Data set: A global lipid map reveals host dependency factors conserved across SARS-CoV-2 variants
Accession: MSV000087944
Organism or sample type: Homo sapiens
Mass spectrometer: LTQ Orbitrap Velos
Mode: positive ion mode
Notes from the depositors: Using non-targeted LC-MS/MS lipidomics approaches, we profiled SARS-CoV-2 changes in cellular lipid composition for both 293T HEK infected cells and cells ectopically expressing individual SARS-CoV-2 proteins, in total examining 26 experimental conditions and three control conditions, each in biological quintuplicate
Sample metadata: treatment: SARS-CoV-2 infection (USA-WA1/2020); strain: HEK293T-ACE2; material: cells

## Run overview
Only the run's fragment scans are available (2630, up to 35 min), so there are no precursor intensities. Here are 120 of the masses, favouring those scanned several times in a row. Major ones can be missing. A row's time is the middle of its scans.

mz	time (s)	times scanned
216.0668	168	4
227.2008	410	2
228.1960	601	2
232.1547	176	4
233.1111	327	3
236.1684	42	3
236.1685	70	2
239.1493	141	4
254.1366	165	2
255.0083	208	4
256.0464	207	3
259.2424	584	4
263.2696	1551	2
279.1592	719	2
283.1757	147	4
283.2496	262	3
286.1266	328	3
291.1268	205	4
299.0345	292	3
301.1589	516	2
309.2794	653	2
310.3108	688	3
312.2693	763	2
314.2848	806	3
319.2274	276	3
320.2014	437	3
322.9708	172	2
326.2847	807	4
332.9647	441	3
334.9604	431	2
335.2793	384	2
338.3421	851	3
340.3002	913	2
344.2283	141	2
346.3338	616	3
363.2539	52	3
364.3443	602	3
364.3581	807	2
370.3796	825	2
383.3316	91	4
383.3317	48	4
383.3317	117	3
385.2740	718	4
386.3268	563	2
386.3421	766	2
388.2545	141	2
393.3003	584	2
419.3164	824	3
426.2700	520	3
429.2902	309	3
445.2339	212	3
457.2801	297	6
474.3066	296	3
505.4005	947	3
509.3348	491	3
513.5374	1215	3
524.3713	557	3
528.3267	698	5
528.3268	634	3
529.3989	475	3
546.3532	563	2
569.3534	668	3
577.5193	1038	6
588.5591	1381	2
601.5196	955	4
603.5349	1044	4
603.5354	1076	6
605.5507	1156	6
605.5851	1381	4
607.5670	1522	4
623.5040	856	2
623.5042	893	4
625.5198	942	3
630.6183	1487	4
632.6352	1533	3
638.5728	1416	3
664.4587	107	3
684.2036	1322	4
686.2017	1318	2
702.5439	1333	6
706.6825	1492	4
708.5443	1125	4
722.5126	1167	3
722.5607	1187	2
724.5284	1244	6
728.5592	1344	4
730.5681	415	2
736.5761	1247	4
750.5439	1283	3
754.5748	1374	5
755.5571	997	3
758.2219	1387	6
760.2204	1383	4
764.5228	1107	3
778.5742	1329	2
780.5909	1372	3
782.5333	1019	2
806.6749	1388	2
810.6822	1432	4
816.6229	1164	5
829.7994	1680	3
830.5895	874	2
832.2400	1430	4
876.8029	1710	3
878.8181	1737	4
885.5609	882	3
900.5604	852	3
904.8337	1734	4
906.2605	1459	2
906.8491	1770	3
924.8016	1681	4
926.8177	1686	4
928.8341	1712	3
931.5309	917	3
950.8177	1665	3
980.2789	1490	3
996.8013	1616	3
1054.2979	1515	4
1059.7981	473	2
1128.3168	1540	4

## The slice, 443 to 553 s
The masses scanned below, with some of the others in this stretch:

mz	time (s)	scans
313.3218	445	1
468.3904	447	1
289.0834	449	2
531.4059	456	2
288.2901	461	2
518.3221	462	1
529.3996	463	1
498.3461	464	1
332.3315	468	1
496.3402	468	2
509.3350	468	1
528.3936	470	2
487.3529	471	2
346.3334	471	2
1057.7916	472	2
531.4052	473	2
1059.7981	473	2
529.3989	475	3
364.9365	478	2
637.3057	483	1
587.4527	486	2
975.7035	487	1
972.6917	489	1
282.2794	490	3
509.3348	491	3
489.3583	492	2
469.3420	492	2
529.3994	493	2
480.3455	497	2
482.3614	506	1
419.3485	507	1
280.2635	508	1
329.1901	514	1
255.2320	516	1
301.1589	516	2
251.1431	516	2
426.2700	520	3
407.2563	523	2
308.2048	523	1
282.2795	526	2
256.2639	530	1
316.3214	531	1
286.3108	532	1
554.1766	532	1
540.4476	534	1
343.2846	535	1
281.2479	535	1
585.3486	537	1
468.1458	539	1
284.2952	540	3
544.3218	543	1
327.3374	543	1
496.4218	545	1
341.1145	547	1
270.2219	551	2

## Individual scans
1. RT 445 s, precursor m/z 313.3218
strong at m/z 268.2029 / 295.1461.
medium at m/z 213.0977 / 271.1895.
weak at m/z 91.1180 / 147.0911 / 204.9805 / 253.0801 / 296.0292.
Ion formula C19H41N2O+; adduct and structure open. This scan alone may not settle the call. Much of the strong signal is not assigned to this ion.

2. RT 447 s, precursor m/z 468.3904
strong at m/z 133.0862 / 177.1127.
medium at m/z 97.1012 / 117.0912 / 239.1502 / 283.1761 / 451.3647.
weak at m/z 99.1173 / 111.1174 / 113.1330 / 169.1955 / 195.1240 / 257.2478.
Likely formula C24H50O7 ([M+NH4]+, ion C24H54NO7+). Likely class: Organooxygen compounds.
Annotated peaks: 451.3647: C24H51O7+ loss of NH3; 283.1761: C12H27O7+; 257.2478: C16H33O2+; 239.1502: C10H23O6+; 169.1955: C12H25+; 117.0912: C6H13O2+; 97.1012: C7H13+
Possible structures for C24H50O7 [M+NH4]+ (probability): Hexaethylene glycol monododecyl ether, CCCCCCCCCCCCOCCOCCOCCOCCOCCOCCO 0.55; not listed 0.45

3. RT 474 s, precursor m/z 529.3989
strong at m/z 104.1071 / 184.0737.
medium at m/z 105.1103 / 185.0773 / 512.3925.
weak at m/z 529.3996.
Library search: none. Ranked ion formulas (unconfirmed): C25H58N2O7P+, score 0.42. Small ions: 104.1071 C5H14NO+.

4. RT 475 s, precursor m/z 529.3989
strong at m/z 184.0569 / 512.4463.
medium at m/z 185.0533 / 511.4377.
Tentative composition C32H53N2O4+. This scan alone may not settle the call. Much of the strong signal is not assigned to this ion.

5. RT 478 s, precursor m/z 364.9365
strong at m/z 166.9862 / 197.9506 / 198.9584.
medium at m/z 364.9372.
Reads as inorganic or metal-containing ion.

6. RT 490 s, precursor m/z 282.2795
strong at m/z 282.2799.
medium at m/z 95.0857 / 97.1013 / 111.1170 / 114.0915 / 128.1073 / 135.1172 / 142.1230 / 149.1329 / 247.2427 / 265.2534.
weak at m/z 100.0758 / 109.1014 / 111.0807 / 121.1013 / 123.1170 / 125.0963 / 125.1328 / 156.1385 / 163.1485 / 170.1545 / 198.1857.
C18H35NO, seen as [M+H]+: FA 18:1 amide. Belongs to fatty acid amide.
Annotated peaks: 282.2799: precursor; 265.2534: C18H33O+ loss of NH3; 247.2427: C18H31+ loss of H2O + NH3; 198.1857: C12H24NO+ loss of C6H12; 170.1545: C10H20NO+; 156.1385: C9H18NO+; 149.1329: C11H17+; 142.1230: C8H16NO+; 135.1172: C10H15+; 128.1073: C7H14NO+; 125.1328: C9H17+; 125.0963: C8H13O+; 123.1170: C9H15+; 121.1013: C9H13+; 114.0915: C6H12NO+; 111.1170: C8H15+; 111.0807: C7H11O+; 109.1014: C8H13+; 100.0758: C5H10NO+; 97.1013: C7H13+; 95.0857: C7H11+

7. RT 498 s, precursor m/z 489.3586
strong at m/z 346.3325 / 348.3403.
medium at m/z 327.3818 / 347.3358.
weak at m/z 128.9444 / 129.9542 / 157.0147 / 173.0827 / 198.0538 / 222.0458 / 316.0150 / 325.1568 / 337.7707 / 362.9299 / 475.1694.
Tentative composition C30H49O5+. This scan alone may not settle the call.
Possible structures for C30H48O5 [M+H]+ (probability): bayogenin, CC1(C)CCC2(C(=O)O)CCC3(C)C(=CCC4C5(C)CC(O)C(O)C(C)(CO)C5CCC43C)C2C1 0.11; not listed 0.89

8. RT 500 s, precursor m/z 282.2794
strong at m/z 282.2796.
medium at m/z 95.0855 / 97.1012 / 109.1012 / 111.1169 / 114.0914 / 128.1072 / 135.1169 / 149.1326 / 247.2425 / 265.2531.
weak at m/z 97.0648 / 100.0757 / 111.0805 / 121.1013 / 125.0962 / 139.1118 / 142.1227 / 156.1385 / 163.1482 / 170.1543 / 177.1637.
[M+H]+ of FA 18:1 amide, C18H35NO; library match, given at the level the spectrum supports. Double-bond position and branching are not determined.
Annotated peaks: 282.2796: precursor; 265.2531: C18H33O+ loss of NH3; 247.2425: C18H31+ loss of H2O + NH3; 170.1543: C10H20NO+; 156.1385: C9H18NO+; 149.1326: C11H17+; 142.1227: C8H16NO+; 139.1118: C9H15O+; 135.1169: C10H15+; 128.1072: C7H14NO+; 125.0962: C8H13O+; 121.1013: C9H13+; 114.0914: C6H12NO+; 111.1169: C8H15+; 111.0805: C7H11O+; 109.1012: C8H13+; 100.0757: C5H10NO+; 97.1012: C7H13+; 97.0648: C6H9O+; 95.0855: C7H11+

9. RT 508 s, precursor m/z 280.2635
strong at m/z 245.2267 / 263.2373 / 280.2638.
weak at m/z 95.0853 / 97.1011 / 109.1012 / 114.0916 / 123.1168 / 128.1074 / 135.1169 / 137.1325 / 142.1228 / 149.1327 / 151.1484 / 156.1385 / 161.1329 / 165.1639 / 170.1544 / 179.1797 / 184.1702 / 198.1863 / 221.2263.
Ion formula C18H34NO+; adduct and structure open.
Annotated peaks: 280.2638: precursor; 263.2373: C18H31O+ loss of NH3; 245.2267: C18H29+ loss of H2O + NH3; 221.2263: C16H29+ loss of C2H5NO; 198.1863: C12H24NO+ loss of C6H10; 184.1702: C11H22NO+ loss of C7H12; 179.1797: C13H23+; 170.1544: C10H20NO+; 165.1639: C12H21+; 156.1385: C9H18NO+; 151.1484: C11H19+; 149.1327: C11H17+; 142.1228: C8H16NO+; 137.1325: C10H17+; 135.1169: C10H15+; 128.1074: C7H14NO+; 123.1168: C9H15+; 114.0916: C6H12NO+; 109.1012: C8H13+; 97.1011: C7H13+; 95.0853: C7H11+

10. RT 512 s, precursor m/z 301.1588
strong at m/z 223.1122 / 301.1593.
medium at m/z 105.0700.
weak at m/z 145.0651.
Ion formula C22H21O+; adduct and structure open.
Annotated peaks: 301.1593: precursor; 223.1122: C16H15O+ loss of C6H6; 145.0651: C10H9O+; 105.0700: C8H9+

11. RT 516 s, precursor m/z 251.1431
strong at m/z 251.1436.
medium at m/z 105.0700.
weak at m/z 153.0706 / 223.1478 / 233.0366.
Ion formula C18H19O+; adduct and structure open.
Annotated peaks: 251.1436: precursor; 223.1478: C17H19+ loss of CO; 153.0706: C12H9+ loss of C6H10O; 105.0700: C8H9+

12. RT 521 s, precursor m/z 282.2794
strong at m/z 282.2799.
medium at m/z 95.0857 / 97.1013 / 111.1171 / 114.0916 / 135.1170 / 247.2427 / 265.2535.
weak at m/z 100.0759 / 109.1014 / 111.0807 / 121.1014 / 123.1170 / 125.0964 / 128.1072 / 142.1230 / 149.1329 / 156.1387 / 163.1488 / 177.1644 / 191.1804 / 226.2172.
[M+H]+ of FA 18:1 amide, C18H35NO; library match, given at the level the spectrum supports. The chain is known only by its carbons and double bonds. Class: fatty acid amide.
Annotated peaks: 282.2799: precursor; 265.2535: C18H33O+ loss of NH3; 247.2427: C18H31+ loss of H2O + NH3; 226.2172: C14H28NO+ loss of C4H8; 156.1387: C9H18NO+; 149.1329: C11H17+; 142.1230: C8H16NO+; 135.1170: C10H15+; 128.1072: C7H14NO+; 125.0964: C8H13O+; 123.1170: C9H15+; 121.1014: C9H13+; 114.0916: C6H12NO+; 111.1171: C8H15+; 111.0807: C7H11O+; 109.1014: C8H13+; 100.0759: C5H10NO+; 97.1013: C7H13+; 95.0857: C7H11+

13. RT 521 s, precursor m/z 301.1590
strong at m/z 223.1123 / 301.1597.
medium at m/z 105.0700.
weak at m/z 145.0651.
Likely formula C22H20O ([M+H]+, ion C22H21O+).
Annotated peaks: 301.1597: precursor; 223.1123: C16H15O+ loss of C6H6; 145.0651: C10H9O+; 105.0700: C8H9+

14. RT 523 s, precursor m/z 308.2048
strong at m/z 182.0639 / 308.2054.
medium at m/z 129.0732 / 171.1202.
Tentative composition C18H30NOS+.
Annotated peaks: 308.2054: precursor; 182.0639: C9H12NOS+; 171.1202: C10H19S+; 129.0732: C7H13S+

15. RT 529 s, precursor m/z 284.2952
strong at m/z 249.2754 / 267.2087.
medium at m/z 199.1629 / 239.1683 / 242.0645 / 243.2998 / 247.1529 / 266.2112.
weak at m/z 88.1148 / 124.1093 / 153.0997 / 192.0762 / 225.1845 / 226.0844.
Tentative composition C18H38NO+. Much of the strong signal is not assigned to this ion.

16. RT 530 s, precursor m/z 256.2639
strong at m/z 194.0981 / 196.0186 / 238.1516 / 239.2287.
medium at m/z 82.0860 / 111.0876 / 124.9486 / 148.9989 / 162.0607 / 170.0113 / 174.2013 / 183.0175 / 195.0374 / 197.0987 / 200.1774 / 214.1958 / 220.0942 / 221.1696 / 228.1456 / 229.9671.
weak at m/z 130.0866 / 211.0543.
Tentative composition C16H34NO+. This scan alone may not settle the call. Much of the strong signal is not assigned to this ion.

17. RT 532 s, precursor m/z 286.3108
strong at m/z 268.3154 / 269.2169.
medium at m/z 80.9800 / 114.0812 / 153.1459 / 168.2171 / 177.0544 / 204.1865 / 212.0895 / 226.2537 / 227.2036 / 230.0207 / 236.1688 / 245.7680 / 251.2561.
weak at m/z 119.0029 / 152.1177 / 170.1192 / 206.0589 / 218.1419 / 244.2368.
Tentative composition C18H40NO+. Much of the strong signal is not assigned to this ion.

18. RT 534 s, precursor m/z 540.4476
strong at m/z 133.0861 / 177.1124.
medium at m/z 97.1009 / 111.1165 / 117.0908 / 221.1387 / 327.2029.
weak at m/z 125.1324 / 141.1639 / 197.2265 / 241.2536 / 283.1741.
Tentatively CCCCCCCCCCCCCCOCCOCCOCCOCCOCCOCCOCCO or a related isomer (C28H58O8, [M+NH4]+). Likely class: Organooxygen compounds.
Annotated peaks: 327.2029: C14H31O8+; 117.0908: C6H13O2+; 111.1165: C8H15+; 97.1009: C7H13+

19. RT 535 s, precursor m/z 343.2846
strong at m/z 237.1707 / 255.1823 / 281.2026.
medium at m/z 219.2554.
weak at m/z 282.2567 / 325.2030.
Ion formula C20H39O4+; adduct and structure open. This scan alone may not settle the call. Much of the strong signal is not assigned to this ion.

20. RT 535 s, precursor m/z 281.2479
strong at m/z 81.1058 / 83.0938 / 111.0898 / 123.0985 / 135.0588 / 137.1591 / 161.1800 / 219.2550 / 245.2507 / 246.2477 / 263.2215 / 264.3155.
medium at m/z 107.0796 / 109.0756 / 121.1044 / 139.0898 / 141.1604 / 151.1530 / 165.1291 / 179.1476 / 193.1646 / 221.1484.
Tentative composition C18H33O2+. Much of the strong signal is not assigned to this ion.

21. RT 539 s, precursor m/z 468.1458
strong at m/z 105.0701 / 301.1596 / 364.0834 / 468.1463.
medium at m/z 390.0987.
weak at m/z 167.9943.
Tentative composition C29H26NOS2+.
Annotated peaks: 468.1463: precursor; 390.0987: C23H20NOS2+ loss of C6H6; 364.0834: C21H18NOS2+; 301.1596: C22H21O+; 167.9943: C7H6NS2+; 105.0701: C8H9+

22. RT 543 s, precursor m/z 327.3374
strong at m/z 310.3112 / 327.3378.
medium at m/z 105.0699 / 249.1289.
Likely formula C20H42N2O ([M+H]+, ion C20H43N2O+).
Annotated peaks: 327.3378: precursor; 310.3112: C20H40NO+ loss of NH3; 105.0699: C8H9+

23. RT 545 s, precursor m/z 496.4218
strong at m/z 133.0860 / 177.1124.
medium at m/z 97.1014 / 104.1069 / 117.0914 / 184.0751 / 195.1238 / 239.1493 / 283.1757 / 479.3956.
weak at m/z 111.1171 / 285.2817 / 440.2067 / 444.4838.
Tentatively 3,6,9,12,15,18-Hexaoxadotriacontan-1-ol, CCCCCCCCCCCCCCOCCOCCOCCOCCOCCOCCO or a related isomer (C26H54O7, [M+NH4]+). Likely class: Organooxygen compounds.
Annotated peaks: 479.3956: C26H55O7+ loss of NH3; 283.1757: C12H27O7+; 239.1493: C10H23O6+; 195.1238: C8H19O5+; 117.0914: C6H13O2+; 111.1171: C8H15+; 97.1014: C7H13+
Possible structures for C26H54O7 [M+NH4]+ (probability): 3,6,9,12,15,18-Hexaoxadotriacontan-1-ol, CCCCCCCCCCCCCCOCCOCCOCCOCCOCCOCCO 0.41; CCCCCCCCCCCCC(C)OCCOCCOCCOCCOCCOCCO (in silico) 0.07; not listed 0.52

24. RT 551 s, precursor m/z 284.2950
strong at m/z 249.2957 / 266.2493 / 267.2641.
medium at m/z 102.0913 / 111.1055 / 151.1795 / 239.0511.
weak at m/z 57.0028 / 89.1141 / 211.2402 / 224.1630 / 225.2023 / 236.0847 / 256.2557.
Tentative composition C18H38NO+. This scan alone may not settle the call. Much of the strong signal is not assigned to this ion.

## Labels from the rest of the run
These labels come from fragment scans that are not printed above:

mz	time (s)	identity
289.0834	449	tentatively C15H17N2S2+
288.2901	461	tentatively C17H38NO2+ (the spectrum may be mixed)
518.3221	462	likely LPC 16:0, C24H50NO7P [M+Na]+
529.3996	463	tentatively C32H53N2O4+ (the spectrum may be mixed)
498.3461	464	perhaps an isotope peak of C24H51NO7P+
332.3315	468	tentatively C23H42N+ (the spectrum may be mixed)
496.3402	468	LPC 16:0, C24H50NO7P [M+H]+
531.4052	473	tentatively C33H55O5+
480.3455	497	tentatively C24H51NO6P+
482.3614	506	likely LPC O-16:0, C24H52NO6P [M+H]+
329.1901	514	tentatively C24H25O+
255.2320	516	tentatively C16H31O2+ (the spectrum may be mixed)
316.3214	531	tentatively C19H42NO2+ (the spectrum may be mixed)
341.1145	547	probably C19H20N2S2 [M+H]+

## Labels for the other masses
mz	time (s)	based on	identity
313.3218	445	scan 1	probably C19H41N2O+ (the spectrum may be mixed)
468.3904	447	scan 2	probably C24H50O7 [M+NH4]+
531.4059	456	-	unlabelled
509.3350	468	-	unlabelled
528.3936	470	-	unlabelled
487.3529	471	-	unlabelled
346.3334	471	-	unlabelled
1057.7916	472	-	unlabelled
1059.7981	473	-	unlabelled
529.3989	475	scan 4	tentatively C32H53N2O4+ (the spectrum may be mixed)
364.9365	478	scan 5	probably an inorganic or metal-containing ion
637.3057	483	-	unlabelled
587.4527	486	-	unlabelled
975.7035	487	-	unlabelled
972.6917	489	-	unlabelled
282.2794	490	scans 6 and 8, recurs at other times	putatively FA 18:1 amide, C18H35NO [M+H]+, usually a lab contaminant (perhaps background, or a peak's tail)
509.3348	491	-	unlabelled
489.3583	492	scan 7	tentatively C30H49O5+
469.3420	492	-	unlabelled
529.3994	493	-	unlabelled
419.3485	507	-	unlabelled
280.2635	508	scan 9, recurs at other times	C18H34NO+ (perhaps background, or a peak's tail)
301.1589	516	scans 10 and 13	probably C22H20O [M+H]+
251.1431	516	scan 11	C18H19O+
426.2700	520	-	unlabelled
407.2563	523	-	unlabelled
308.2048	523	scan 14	tentatively C18H30NOS+
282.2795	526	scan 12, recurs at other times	putatively FA 18:1 amide, C18H35NO [M+H]+, usually a lab contaminant (perhaps background, or a peak's tail)
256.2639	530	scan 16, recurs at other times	tentatively C16H34NO+ (the spectrum may be mixed) (perhaps background, or a peak's tail)
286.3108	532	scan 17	tentatively C18H40NO+ (the spectrum may be mixed)
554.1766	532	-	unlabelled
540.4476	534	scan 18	tentatively CCCCCCCCCCCCCCOCCOCCOCCOCCOCCOCCOCCO or an isomer, C28H58O8 [M+NH4]+, usually a lab contaminant
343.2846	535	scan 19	probably C20H39O4+ (the spectrum may be mixed)
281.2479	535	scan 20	tentatively C18H33O2+ (the spectrum may be mixed)
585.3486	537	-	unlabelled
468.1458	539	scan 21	tentatively C29H26NOS2+
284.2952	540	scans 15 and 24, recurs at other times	tentatively C18H38NO+ (the spectrum may be mixed) (perhaps background, or a peak's tail)
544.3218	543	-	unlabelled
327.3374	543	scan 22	probably C20H42N2O [M+H]+
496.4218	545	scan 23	tentatively 3,6,9,12,15,18-Hexaoxadotriacontan-1-ol or an isomer, C26H54O7 [M+NH4]+, usually a lab contaminant
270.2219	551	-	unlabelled